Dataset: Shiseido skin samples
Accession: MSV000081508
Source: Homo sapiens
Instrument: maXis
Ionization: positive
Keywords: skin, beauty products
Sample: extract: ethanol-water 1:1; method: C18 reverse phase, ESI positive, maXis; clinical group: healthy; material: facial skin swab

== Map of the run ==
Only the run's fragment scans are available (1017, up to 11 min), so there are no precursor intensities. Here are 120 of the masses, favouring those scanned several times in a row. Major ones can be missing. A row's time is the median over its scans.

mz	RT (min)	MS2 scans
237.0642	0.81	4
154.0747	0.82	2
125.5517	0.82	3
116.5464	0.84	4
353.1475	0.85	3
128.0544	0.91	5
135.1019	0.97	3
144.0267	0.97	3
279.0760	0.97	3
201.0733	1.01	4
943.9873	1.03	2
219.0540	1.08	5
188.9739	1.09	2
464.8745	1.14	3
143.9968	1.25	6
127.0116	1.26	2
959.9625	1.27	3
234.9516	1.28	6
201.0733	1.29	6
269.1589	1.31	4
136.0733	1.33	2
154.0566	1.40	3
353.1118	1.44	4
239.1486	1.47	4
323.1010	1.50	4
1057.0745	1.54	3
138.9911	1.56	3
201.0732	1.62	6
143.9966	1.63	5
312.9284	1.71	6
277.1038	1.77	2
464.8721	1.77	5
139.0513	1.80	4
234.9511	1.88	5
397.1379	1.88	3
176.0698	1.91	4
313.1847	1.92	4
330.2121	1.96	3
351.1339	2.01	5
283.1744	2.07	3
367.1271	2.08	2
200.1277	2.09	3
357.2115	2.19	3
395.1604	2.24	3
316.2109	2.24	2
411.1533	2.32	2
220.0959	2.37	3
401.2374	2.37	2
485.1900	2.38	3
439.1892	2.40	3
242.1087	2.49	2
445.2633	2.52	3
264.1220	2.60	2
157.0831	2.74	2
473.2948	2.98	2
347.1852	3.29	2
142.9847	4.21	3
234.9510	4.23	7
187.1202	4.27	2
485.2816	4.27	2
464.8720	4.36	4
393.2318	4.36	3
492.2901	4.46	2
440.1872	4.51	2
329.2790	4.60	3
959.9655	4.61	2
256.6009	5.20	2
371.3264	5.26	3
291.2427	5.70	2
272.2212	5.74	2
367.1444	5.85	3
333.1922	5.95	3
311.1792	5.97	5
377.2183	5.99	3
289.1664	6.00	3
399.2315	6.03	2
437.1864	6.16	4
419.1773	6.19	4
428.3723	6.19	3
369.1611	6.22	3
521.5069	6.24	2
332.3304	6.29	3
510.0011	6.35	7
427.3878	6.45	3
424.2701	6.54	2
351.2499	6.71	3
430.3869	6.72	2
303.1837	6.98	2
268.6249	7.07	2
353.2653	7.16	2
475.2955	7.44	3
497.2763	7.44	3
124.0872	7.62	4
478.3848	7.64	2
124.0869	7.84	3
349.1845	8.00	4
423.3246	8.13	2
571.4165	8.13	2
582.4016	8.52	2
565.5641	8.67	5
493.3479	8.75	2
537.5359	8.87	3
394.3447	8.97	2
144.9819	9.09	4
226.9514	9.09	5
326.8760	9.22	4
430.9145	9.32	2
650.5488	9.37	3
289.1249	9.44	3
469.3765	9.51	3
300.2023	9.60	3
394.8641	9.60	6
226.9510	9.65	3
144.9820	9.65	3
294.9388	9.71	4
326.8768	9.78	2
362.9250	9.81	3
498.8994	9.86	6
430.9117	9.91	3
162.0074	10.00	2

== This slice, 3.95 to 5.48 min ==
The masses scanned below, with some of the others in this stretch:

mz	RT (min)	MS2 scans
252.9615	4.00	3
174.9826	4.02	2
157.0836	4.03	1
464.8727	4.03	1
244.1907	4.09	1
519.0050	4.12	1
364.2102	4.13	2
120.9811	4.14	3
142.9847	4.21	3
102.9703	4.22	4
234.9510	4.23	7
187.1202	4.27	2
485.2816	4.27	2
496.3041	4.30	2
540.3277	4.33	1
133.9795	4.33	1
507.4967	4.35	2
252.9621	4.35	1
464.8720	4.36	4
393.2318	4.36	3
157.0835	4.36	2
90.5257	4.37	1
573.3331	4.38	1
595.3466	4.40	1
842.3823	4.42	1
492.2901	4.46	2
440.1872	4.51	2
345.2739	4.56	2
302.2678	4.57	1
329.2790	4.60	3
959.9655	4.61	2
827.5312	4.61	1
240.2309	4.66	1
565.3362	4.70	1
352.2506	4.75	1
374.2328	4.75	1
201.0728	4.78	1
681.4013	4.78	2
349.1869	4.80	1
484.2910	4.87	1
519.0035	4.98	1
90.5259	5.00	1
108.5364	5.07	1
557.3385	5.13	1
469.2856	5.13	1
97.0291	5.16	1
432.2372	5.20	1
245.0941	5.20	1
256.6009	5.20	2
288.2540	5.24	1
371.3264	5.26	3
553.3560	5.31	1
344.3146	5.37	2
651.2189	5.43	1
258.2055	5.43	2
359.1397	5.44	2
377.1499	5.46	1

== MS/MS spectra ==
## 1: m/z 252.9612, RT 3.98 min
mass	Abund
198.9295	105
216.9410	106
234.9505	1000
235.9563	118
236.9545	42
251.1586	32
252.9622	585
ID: Reads as inorganic or metal-containing ion. Estimated probability 0.80.

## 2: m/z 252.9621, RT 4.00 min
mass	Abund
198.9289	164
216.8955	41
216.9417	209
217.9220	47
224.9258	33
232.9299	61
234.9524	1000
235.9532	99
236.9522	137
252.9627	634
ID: Reads as inorganic or metal-containing ion. Estimated probability 0.80.

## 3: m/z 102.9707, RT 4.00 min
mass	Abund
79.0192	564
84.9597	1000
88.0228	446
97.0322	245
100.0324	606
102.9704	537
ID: Reads as inorganic or metal-containing ion. A better scan would help confirm this. Estimated probability 0.76.

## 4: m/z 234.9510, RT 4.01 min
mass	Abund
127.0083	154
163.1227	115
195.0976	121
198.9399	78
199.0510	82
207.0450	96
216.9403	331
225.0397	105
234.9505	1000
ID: Reads as inorganic or metal-containing ion. A better scan would help confirm this. Estimated probability 0.78.

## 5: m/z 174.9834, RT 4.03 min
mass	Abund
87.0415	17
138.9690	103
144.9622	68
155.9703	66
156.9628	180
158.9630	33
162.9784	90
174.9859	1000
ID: Reads as inorganic or metal-containing ion. A better scan would help confirm this. Estimated probability 0.78.

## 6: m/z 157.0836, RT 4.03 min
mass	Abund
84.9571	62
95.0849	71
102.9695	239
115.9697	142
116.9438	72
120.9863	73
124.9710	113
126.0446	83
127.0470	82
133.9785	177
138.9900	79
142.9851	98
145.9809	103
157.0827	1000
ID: Best ion formula, uncertain: C6H14NaO3+. A better scan would help confirm this.

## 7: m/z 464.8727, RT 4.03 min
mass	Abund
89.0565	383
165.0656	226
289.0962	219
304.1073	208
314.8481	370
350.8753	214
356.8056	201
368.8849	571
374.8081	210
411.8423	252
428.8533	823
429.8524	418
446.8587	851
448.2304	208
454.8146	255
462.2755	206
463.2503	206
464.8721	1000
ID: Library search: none. Formula: undetermined. Losses from the precursor: H2O to 446.8587, 2 H2O to 428.8533.

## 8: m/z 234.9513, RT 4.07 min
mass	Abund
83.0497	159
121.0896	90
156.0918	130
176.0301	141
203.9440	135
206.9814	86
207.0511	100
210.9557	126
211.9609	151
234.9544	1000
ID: Reads as inorganic or metal-containing ion. A better scan would help confirm this. Estimated probability 0.78.

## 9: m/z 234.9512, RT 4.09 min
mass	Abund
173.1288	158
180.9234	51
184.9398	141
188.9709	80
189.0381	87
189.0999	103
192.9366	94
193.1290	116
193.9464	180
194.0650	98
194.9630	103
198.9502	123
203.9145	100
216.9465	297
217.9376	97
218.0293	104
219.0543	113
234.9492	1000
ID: Reads as inorganic or metal-containing ion. A better scan would help confirm this. Estimated probability 0.78.

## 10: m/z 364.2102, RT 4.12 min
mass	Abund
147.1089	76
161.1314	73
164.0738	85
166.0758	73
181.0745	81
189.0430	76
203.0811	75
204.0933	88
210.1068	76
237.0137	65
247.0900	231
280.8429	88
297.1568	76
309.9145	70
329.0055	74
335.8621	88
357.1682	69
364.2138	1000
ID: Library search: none. Formula: undetermined. Losses from the precursor: C8H13NO5 to 161.1314.

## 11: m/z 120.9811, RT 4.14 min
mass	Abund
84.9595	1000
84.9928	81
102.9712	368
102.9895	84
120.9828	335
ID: Reads as inorganic or metal-containing ion. A better scan would help confirm this. Estimated probability 0.71.

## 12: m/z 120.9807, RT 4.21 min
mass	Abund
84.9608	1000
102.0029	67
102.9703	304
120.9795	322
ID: Probably not a sample metabolite as such: calcium adduct ion, CaCH5O4+. A better scan would help confirm this. Estimated probability 0.80.

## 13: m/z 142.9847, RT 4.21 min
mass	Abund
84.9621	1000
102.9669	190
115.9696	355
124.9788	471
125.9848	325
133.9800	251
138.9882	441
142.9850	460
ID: Reads as inorganic or metal-containing ion. Estimated probability 0.80.

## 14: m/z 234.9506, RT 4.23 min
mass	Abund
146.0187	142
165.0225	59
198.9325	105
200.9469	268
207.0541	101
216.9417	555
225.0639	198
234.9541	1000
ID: Reads as inorganic or metal-containing ion. A better scan would help confirm this. Estimated probability 0.78.

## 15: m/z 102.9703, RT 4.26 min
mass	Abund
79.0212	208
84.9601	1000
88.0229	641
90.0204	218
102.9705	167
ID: Reads as inorganic or metal-containing ion. A better scan would help confirm this. Estimated probability 0.78.

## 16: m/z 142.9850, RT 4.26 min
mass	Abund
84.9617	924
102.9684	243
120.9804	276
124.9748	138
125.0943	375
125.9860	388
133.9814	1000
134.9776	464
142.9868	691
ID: Reads as inorganic or metal-containing ion. Estimated probability 0.80.

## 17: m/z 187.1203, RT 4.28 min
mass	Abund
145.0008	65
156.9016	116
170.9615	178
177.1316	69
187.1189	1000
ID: Ion formula C10H16N2Na+; adduct and structure open. This ion alone may not settle the call.

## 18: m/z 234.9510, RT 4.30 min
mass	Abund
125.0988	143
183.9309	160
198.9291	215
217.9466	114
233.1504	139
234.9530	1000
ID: Reads as inorganic or metal-containing ion. A better scan would help confirm this. Estimated probability 0.78.

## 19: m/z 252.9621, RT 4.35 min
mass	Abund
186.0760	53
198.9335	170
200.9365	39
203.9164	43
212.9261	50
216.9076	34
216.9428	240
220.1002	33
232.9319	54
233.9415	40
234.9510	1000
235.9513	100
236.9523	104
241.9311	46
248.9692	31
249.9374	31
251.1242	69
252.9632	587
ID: Reads as inorganic or metal-containing ion. Estimated probability 0.80.

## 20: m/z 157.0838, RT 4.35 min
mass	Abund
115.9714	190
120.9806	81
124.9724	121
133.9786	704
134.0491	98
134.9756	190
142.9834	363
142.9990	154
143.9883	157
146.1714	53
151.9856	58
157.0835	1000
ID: Reads as inorganic or metal-containing ion. Estimated probability 0.80.

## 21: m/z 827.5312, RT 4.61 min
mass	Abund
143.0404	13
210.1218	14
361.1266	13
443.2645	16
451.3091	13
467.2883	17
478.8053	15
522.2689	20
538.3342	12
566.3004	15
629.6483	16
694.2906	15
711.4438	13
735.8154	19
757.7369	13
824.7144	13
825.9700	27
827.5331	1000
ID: Best ion formula, uncertain: C40H76N4NaO12+. This ion alone may not settle the call.

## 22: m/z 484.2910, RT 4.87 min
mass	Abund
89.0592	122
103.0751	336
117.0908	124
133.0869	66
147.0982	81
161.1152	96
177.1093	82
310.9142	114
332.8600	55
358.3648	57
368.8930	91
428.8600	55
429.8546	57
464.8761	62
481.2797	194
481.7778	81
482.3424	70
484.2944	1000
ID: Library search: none. Formula: undetermined. Low-mass fragments fit 89.0592 C4H9O2+. Possible markers: 89.0592 (polyethylene glycol unit).

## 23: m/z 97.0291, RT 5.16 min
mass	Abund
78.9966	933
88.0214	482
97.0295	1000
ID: Best ion formula, uncertain: C5H5O2+. A better scan would help confirm this.

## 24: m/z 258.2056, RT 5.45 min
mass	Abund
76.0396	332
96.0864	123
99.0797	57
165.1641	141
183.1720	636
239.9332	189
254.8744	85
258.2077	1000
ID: Ion formula C14H28NO3+; adduct and structure open.

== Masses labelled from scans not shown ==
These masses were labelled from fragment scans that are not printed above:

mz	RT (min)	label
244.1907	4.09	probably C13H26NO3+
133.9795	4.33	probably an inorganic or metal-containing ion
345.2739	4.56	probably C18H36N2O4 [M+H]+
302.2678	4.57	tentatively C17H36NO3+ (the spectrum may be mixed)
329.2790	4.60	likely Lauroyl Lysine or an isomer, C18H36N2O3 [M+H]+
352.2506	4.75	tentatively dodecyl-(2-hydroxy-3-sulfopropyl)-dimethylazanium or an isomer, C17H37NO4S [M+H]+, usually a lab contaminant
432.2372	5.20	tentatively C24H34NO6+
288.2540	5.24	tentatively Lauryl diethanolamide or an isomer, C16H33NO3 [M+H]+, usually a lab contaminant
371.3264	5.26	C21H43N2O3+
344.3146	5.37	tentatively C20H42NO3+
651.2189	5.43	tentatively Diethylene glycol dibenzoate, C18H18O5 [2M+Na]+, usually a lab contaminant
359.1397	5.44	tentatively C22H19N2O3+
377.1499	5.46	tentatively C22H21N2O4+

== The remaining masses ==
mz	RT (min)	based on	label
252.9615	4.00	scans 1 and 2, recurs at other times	probably an inorganic or metal-containing ion (perhaps background, or a peak's tail)
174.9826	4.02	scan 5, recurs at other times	probably an inorganic or metal-containing ion (perhaps background, or a peak's tail)
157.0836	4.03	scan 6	tentatively C6H14NaO3+
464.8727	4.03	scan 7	no label
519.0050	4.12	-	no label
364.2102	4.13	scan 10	no label
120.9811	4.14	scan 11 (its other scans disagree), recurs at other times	probably an inorganic or metal-containing ion (perhaps background, or a peak's tail)
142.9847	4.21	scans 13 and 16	probably an inorganic or metal-containing ion
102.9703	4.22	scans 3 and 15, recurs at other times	probably an inorganic or metal-containing ion (perhaps background, or a peak's tail)
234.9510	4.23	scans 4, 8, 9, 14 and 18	probably an inorganic or metal-containing ion
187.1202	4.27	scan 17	probably C10H16N2Na+
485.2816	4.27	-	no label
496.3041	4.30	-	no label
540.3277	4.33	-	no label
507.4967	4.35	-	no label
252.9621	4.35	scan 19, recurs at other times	probably an inorganic or metal-containing ion (perhaps background, or a peak's tail)
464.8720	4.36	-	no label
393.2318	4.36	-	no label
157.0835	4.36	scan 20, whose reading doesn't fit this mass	no label
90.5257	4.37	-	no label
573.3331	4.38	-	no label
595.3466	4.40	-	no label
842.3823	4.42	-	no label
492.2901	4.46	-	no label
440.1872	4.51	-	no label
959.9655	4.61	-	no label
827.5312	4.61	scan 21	tentatively C40H76N4NaO12+
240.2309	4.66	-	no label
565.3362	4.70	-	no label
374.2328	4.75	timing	probably [M+Na]+ of the molecule that gives 352.2506 (C17H37NO4S), usually a lab contaminant
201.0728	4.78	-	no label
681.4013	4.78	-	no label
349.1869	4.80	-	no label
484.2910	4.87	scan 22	no label
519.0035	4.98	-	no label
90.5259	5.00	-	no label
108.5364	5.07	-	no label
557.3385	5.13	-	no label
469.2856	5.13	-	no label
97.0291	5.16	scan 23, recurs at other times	tentatively C5H5O2+ (perhaps background, or a peak's tail)
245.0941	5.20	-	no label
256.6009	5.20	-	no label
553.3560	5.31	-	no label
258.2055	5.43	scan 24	probably C14H28NO3+

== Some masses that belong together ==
- At 4.75 min, 2 masses probably come from one molecule, tentatively dodecyl-(2-hydroxy-3-sulfopropyl)-dimethylazanium or an isomer (C17H37NO4S), usually a lab contaminant: 352.2506 [M+H]+ and 374.2328 [M+Na]+.